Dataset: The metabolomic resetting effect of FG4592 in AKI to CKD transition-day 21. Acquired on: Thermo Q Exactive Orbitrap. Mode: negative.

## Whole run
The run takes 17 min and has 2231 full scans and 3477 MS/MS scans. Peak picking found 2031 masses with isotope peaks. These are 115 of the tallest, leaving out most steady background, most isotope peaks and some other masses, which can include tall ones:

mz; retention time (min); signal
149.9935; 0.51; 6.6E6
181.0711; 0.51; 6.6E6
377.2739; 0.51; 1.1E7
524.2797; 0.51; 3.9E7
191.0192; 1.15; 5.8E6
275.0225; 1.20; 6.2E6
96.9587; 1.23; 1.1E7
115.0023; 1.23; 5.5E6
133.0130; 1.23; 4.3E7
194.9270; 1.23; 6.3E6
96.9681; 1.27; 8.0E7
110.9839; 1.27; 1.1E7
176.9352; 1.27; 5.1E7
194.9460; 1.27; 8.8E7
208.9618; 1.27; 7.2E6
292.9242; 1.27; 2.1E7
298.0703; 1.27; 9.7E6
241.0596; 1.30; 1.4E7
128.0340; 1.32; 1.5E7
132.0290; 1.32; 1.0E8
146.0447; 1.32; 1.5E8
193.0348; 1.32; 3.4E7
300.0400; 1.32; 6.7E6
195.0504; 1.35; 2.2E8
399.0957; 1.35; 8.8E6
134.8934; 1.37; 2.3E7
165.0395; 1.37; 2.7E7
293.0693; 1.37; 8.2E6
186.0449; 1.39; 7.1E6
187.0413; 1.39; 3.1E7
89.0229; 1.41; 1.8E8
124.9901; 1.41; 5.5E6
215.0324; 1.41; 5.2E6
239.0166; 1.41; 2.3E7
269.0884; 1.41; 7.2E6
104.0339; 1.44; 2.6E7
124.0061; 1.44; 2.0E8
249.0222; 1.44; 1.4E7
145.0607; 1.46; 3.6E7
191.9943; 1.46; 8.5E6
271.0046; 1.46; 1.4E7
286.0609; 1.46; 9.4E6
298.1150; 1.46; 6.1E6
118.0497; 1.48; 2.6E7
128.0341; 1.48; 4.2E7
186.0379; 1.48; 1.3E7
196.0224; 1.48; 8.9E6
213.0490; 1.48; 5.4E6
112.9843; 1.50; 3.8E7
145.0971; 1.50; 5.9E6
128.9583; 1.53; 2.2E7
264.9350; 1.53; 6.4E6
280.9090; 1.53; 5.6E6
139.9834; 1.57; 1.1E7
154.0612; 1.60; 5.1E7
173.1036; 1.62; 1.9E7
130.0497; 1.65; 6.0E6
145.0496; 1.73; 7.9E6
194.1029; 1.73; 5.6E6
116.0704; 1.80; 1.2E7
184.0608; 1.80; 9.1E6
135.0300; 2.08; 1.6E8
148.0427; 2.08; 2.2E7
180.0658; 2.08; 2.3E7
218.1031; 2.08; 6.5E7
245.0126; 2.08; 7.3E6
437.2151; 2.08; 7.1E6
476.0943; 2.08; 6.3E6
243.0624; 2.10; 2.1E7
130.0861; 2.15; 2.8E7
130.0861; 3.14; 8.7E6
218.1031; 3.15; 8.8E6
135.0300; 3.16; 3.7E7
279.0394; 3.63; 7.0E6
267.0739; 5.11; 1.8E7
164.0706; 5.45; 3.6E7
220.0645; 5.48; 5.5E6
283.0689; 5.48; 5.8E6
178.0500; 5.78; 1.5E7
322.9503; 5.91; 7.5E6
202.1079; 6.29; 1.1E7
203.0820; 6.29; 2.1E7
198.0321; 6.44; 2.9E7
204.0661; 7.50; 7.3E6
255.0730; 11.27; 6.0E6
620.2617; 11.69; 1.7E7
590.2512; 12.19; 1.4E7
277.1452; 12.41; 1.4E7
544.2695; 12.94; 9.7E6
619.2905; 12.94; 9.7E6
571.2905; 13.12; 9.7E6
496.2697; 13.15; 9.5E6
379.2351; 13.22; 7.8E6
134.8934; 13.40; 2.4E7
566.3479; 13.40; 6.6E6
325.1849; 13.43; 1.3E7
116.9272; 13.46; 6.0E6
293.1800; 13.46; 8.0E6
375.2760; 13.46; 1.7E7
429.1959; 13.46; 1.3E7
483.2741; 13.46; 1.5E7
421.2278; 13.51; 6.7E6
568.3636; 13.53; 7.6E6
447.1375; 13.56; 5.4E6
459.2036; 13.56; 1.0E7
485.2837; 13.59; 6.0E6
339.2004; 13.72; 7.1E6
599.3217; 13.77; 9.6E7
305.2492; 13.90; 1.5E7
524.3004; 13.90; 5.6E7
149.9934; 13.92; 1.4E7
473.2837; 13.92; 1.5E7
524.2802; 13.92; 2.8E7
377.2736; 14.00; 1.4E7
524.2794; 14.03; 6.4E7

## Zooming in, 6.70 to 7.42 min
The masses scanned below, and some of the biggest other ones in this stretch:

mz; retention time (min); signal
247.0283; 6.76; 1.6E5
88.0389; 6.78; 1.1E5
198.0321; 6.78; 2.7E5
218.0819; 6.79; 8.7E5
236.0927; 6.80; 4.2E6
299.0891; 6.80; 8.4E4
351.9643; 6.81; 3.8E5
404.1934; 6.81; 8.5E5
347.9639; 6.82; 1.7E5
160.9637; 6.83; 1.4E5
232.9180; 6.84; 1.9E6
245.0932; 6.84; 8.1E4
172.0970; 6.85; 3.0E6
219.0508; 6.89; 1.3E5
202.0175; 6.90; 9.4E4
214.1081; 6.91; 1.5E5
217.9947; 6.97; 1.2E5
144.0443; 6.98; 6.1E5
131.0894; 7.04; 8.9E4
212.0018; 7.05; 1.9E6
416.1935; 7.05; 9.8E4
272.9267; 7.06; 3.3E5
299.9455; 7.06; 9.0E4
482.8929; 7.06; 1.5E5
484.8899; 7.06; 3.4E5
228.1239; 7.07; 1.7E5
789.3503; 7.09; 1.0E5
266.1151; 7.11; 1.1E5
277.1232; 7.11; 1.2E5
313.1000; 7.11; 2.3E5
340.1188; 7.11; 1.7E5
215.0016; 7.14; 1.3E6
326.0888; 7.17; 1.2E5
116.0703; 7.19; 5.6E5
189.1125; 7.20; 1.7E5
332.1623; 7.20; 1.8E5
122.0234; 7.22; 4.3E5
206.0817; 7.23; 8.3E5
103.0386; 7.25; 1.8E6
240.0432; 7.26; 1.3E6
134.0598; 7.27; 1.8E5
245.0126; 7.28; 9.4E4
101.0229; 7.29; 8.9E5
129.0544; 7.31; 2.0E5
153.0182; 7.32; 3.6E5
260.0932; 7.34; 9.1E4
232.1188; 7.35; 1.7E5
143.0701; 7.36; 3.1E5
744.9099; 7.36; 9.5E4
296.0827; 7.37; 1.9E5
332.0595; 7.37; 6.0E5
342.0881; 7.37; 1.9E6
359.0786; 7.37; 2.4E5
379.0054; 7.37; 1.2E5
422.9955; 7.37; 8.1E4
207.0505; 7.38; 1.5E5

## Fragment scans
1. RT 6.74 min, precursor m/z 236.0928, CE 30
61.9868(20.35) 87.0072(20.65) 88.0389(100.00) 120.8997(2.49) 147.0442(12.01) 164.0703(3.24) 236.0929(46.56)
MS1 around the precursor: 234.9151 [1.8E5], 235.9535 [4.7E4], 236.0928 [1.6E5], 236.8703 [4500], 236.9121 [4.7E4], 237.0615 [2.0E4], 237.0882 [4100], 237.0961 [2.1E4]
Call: Composition C12H14NO4-; not identified further. Confidence 0.99. Class: Carboxylic acids and derivatives.
Annotated peaks: 236.0929 precursor; 147.0442 C9H7O2- (C3H7NO2 lost); 88.0389 C3H6NO2-; 87.0072 C3H3O3-

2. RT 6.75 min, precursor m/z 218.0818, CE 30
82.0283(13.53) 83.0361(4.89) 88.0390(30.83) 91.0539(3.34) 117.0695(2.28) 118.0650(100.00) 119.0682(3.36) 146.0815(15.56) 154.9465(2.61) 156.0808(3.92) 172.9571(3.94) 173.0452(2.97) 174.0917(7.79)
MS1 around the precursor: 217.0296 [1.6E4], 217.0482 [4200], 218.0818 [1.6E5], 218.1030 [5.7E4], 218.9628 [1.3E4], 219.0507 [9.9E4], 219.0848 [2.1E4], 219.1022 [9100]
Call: C12H12NO3-; most likely C12H13NO3 as [M-H]-. No structure assigned. Confidence 0.96.
Annotated peaks: 174.0917 C11H12NO- (CO2 lost); 118.0650 C8H8N-; 88.0390 C3H6NO2-; 82.0283 C4H4NO-
Possible structures for C12H13NO3 [M-H]- (probability): 3-phenyl-2-(prop-2-enoylamino)propanoic acid, C=CC(=O)NC(Cc1ccccc1)C(=O)O 17%; other 83%

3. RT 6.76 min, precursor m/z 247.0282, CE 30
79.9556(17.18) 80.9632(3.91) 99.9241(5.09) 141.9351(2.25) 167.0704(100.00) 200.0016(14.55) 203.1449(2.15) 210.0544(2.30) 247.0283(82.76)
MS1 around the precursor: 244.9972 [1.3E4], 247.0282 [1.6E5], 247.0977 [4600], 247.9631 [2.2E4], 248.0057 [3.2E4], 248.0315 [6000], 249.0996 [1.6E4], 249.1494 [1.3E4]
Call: C9H11O6S-; most likely C9H12O6S as [M-H]-. No structure assigned. Confidence 0.97. Class: Organic sulfuric acids and derivatives.
Annotated peaks: 247.0283 precursor; 167.0704 C9H11O3- (SO3 lost)

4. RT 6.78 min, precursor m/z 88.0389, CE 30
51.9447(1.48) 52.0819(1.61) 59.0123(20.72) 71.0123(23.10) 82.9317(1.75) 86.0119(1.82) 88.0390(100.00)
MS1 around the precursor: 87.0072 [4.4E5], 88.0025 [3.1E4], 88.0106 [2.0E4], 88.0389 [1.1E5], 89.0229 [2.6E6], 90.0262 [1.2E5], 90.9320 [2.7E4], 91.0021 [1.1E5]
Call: Mass differences fit NH3 to 71.0123. Ranked ion formulas (unconfirmed): C3H6NO2-, score 0.81. The first would be C3H7NO2 as [M-H]-. If C3H6NO2-: assigned product ions: 71.0123 C3H3O2-, 59.0123 C2H3O2-. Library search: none.

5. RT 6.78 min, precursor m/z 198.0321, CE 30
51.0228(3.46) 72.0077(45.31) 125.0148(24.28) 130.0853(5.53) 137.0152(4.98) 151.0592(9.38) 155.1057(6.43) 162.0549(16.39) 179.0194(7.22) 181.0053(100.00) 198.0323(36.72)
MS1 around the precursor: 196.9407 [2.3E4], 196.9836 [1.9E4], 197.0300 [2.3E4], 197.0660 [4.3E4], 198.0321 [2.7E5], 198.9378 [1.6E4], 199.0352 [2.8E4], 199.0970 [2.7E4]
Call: Composition C9H9ClNO2-; not identified further. Confidence 1.00. Class: Carboxylic acids and derivatives.
Annotated peaks: 198.0323 precursor; 181.0053 C9H6ClO2- (NH3 lost); 162.0549 C9H8NO2- (HCl lost); 137.0152 C8H6Cl- (CH3NO2 lost); 125.0148 C7H6Cl- (C2H3NO2 lost); 72.0077 C2H2NO2-

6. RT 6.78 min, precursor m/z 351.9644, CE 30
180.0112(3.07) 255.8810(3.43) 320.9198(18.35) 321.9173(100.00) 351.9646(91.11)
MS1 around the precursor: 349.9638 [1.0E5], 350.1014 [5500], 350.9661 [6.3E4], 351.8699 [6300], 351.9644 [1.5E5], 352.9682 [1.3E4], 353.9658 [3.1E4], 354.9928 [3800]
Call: Likely inorganic or metal-containing ion. Confidence 0.65.

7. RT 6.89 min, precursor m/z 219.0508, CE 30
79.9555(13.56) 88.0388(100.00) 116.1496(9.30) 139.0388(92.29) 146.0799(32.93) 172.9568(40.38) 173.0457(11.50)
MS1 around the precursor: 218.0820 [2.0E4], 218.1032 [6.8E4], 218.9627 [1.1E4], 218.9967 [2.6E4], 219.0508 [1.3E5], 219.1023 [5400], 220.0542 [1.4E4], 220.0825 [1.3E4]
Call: Mass differences fit CH2O2 to 173.0457. Low-mass fragments fit 88.0388 C3H6NO2-. No formula scored well. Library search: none.

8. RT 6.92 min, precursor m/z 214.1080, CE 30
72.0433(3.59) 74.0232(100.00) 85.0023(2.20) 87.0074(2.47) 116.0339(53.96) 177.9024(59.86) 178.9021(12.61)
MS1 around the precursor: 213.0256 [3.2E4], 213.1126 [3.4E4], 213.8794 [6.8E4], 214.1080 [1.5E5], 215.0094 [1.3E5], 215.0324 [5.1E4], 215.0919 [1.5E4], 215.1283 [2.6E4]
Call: Tentative composition C10H16NO4-. Confidence 0.54.
Annotated peaks: 116.0339 C4H6NO3- (C6H10O lost); 74.0232 C2H4NO2-

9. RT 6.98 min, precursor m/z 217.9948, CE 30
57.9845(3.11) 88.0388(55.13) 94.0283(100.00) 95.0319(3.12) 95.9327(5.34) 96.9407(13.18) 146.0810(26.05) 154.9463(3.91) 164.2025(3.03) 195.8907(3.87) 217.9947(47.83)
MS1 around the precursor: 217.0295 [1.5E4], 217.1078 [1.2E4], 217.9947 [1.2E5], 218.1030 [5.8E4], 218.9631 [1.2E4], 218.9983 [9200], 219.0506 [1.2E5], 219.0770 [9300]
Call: C7H8NO3S2- fits the precursor's mass; [M-H]- of C7H9NO3S2. Structure not assigned.
Annotated peaks: 217.9947 precursor; 96.9407 HO2S2-; 94.0283 C5H4NO-; 88.0388 C3H6NO2-

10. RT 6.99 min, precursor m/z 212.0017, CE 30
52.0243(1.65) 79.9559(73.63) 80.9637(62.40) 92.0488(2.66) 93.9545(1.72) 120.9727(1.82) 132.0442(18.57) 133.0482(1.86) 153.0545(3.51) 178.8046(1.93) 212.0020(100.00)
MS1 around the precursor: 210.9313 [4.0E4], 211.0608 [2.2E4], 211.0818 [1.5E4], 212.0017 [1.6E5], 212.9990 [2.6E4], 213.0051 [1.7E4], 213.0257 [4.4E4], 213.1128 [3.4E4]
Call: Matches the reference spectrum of Indoxyl sulfate. Formula C8H7NO4S, ion [M-H]-, structure O=S(=O)(O)Oc1c[nH]c2ccccc12. Class: Organic acids and derivatives > Organic sulfuric acids and derivatives.
Annotated peaks: 212.0020 precursor; 132.0442 C8H6NO- (SO3 lost); 92.0488 C6H6N-; 80.9637 HO3S-

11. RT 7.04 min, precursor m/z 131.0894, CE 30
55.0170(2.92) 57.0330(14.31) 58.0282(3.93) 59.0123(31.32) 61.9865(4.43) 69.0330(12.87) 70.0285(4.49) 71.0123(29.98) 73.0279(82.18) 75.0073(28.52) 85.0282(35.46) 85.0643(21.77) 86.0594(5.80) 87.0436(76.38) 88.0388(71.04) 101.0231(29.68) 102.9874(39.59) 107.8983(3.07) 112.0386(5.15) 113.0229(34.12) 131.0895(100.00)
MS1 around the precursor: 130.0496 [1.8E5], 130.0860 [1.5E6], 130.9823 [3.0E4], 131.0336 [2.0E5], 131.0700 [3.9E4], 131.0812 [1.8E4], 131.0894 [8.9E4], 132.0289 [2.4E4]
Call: No formula scored well. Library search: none. The spectrum may be mixed.

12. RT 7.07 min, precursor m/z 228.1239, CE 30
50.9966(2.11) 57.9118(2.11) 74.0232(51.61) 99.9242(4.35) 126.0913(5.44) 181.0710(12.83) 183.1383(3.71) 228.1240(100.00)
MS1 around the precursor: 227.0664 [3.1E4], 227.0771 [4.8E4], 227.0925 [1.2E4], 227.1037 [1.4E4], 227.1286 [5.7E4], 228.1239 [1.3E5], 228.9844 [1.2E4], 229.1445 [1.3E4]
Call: Ranked ion formulas (unconfirmed): C11H18NO4-, score 0.72. The first would be C11H19NO4 as [M-H]-. If C11H18NO4-: fragment formulas: 126.0913 C7H12NO-, 74.0232 C2H4NO2-. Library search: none.

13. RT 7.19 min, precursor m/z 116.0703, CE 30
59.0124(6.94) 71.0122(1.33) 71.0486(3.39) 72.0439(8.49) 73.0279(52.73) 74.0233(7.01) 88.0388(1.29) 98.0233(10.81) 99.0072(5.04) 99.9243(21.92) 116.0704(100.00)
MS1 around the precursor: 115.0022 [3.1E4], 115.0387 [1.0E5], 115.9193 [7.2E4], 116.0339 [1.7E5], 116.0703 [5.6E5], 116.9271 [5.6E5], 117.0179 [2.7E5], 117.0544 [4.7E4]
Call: C5H10NO2-; most likely C5H11NO2 as [M-H]-. No structure assigned. Confidence 0.98. Class: Carboxylic acids and derivatives.
Annotated peaks: 116.0704 precursor; 74.0233 C2H4NO2- (C3H6 lost); 73.0279 C3H5O2- (C2H5N lost); 72.0439 C3H6NO- (C2H4O lost); 71.0486 C4H7O- (CH3NO lost); 59.0124 C2H3O2- (C3H7N lost)

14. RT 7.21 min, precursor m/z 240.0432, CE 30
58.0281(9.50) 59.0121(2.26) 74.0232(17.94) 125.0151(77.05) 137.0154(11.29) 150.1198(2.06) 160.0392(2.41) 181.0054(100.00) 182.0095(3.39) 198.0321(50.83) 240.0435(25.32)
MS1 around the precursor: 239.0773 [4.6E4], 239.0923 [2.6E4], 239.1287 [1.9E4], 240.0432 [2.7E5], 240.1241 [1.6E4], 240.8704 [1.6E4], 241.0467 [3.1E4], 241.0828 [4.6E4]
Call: C11H11ClNO3-; most likely C11H12ClNO3 as [M-H]-. No structure assigned. Confidence 1.00. Class: Carboxylic acids and derivatives.
Annotated peaks: 240.0435 precursor; 198.0321 C9H9ClNO2- (C2H2O lost); 181.0054 C9H6ClO2- (C2H5NO lost); 137.0154 C8H6Cl-; 125.0151 C7H6Cl-; 74.0232 C2H4NO2-; 58.0281 C2H4NO-
Possible structures for C11H12ClNO3 [M-H]- (probability): N-acetyl-4-chlorophenylalanine, CC(=O)NC(Cc1ccc(Cl)cc1)C(=O)O 17%; 2-acetamido-3-(2-chlorophenyl)propanoic acid, CC(=O)NC(Cc1ccccc1Cl)C(=O)O 14%; 2-acetamido-3-(3-chlorophenyl)propanoic acid, CC(=O)NC(Cc1cccc(Cl)c1)C(=O)O 4%; other 65%

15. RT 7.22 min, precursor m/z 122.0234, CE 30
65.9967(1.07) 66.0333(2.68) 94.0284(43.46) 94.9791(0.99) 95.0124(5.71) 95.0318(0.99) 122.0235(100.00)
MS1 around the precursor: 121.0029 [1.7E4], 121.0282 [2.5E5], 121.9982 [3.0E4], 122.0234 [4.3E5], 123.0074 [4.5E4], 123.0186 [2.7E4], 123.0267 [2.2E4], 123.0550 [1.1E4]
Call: C6H4NO2-; most likely C6H5NO2 as [M-H]-. No structure assigned. Confidence 0.89.
Annotated peaks: 122.0235 precursor; 95.0124 C5H3O2- (HCN lost); 94.0284 C5H4NO- (CO lost); 66.0333 C4H4N- (C2O2 lost)

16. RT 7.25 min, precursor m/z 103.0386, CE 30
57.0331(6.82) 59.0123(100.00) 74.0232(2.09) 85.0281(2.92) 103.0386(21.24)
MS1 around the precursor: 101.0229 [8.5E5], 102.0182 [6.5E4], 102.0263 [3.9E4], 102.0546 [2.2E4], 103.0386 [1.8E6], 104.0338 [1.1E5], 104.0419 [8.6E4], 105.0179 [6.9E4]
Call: Composition C4H7O3-; not identified further. Confidence 1.00.
Annotated peaks: 103.0386 precursor; 59.0123 C2H3O2- (C2H4O lost); 57.0331 C3H5O- (CH2O2 lost)

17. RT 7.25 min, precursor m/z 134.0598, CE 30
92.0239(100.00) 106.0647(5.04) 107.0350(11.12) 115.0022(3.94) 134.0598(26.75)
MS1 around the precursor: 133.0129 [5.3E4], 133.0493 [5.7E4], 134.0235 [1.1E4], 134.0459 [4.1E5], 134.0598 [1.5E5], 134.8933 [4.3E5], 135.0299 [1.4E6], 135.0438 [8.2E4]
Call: Tentative composition C8H8NO-. The spectrum may be mixed.

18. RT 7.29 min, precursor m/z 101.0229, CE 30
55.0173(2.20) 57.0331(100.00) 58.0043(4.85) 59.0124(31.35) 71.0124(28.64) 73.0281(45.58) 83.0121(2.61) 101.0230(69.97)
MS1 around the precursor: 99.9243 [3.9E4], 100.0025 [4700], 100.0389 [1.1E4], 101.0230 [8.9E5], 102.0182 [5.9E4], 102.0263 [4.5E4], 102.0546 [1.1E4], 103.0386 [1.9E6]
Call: Composition C4H5O3-; not identified further. Confidence 1.00.
Annotated peaks: 101.0230 precursor; 73.0281 C3H5O2- (CO lost); 71.0124 C3H3O2- (CH2O lost); 59.0124 C2H3O2- (C2H2O lost); 57.0331 C3H5O- (CO2 lost)

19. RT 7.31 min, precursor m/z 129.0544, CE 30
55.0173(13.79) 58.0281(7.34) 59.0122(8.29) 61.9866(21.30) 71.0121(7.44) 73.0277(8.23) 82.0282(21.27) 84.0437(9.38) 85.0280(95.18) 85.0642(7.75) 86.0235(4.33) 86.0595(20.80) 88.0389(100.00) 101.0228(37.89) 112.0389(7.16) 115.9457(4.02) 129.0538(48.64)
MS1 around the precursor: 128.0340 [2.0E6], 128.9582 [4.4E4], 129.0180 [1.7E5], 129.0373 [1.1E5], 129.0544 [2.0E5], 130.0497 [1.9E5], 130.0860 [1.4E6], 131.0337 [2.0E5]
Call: Mass differences fit C2H4 to 101.0228. Low-mass fragments fit 88.0389 C3H6NO2-, 73.0277 C3H5O2-, 71.0121 C3H3O2-, 59.0122 C2H3O2-, 58.0281 C2H4NO-, 55.0173 C3H3O-. No formula scored well. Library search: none. The spectrum may be mixed.

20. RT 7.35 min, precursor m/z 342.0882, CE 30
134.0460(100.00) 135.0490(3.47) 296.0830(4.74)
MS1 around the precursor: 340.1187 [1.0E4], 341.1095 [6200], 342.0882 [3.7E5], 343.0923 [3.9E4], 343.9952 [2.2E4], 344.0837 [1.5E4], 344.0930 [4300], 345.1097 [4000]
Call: Composition C12H16N5O5S-; not identified further. Confidence 0.98.

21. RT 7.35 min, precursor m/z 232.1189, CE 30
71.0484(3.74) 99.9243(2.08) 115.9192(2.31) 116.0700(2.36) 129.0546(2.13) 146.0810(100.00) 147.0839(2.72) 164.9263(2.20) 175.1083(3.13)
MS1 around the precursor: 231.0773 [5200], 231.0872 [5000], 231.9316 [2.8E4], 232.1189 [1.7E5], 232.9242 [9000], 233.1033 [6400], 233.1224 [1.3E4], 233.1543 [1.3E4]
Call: Composition C10H18NO5-; not identified further. Confidence 0.99.
Annotated peaks: 146.0810 C6H12NO3- (C4H6O2 lost)

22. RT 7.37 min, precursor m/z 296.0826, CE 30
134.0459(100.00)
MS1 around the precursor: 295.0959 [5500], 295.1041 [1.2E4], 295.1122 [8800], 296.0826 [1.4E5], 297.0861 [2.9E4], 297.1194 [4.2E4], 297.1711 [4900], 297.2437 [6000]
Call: Elutes with scan 20, and together they fit one molecule, C11H15N5O3S, as [M+HCOO]- there and [M-H]- here. Likely 5'-methylthioadenosine, CSCC1OC(n2cnc3c(N)ncnc32)C(O)C1O or a close isomer (C11H15N5O3S, [M-H]-). Confidence 0.75.
Annotated peaks: 134.0459 C5H4N5-
Possible structures for C11H15N5O3S [M-H]- (probability): 5'-methylthioadenosine, CSCC1OC(n2cnc3c(N)ncnc32)C(O)C1O 21%; other 79%

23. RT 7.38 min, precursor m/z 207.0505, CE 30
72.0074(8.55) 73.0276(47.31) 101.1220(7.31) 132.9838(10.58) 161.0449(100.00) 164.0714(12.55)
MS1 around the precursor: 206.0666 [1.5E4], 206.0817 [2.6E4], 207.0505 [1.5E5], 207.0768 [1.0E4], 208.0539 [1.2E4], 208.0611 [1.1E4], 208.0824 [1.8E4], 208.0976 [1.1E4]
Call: Composition C7H11O7-; not identified further. Confidence 1.00.
Annotated peaks: 161.0449 C6H9O5- (CH2O2 lost); 73.0276 C3H5O2-

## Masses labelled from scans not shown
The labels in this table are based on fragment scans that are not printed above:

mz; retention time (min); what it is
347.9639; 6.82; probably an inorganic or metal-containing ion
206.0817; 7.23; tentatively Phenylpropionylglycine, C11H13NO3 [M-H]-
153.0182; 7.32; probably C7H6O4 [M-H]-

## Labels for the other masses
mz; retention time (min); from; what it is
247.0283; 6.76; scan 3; probably C9H12O6S [M-H]-
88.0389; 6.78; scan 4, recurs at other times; unlabelled (perhaps background, or a peak's tail)
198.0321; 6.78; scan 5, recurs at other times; C9H9ClNO2- (perhaps background, or a peak's tail)
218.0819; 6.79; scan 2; probably C12H13NO3 [M-H]-
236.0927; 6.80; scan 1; C12H14NO4-
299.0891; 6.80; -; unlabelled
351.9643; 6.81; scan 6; probably an inorganic or metal-containing ion
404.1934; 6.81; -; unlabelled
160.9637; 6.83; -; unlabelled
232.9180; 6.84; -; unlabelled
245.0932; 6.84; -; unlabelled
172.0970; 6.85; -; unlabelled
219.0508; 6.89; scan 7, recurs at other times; unlabelled (perhaps background, or a peak's tail)
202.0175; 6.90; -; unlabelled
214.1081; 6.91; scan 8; tentatively C10H16NO4-
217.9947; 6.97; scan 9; probably C7H9NO3S2 [M-H]-
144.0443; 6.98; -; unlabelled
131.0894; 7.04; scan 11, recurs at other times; unlabelled (perhaps background, or a peak's tail)
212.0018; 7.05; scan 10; putatively Indoxyl sulfate, C8H7NO4S [M-H]-
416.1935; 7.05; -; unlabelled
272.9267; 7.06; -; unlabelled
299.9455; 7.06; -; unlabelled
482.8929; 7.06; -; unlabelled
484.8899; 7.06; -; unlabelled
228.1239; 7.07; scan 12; unlabelled
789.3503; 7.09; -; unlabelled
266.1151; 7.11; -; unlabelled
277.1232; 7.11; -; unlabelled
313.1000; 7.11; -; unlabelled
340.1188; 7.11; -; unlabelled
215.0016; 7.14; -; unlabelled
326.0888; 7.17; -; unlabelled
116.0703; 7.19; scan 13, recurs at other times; probably C5H11NO2 [M-H]- (perhaps background, or a peak's tail)
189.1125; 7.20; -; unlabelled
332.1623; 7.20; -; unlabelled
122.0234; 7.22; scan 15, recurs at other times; probably C6H5NO2 [M-H]- (perhaps background, or a peak's tail)
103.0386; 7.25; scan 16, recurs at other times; C4H7O3- (perhaps background, or a peak's tail)
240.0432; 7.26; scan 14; probably C11H12ClNO3 [M-H]-
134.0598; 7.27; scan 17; tentatively C8H8NO- (the spectrum may be mixed)
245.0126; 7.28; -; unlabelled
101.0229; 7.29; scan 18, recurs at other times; C4H5O3- (perhaps background, or a peak's tail)
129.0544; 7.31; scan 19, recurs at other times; unlabelled (perhaps background, or a peak's tail)
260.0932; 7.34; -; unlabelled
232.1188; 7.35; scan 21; C10H18NO5-
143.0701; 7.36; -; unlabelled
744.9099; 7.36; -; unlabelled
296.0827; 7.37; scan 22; likely 5'-methylthioadenosine or an isomer, C11H15N5O3S [M-H]-
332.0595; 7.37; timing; probably [M+Cl]- of the molecule that gives 296.0827 (likely 5'-methylthioadenosine or an isomer)
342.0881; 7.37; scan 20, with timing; probably [M+HCOO]- of the molecule that gives 296.0827 (likely 5'-methylthioadenosine or an isomer)
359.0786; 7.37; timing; probably [M+NO3]- of the molecule that gives 296.0827 (likely 5'-methylthioadenosine or an isomer)
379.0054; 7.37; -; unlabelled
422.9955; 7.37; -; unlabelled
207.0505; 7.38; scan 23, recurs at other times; C7H11O7- (perhaps background, or a peak's tail)

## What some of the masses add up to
- At 7.37 min, 4 masses probably come from one molecule, likely 5'-methylthioadenosine or an isomer (C11H15N5O3S): 296.0827 [M-H]-, 342.0881 [M+HCOO]-, 332.0595 [M+Cl]- and 359.0786 [M+NO3]-.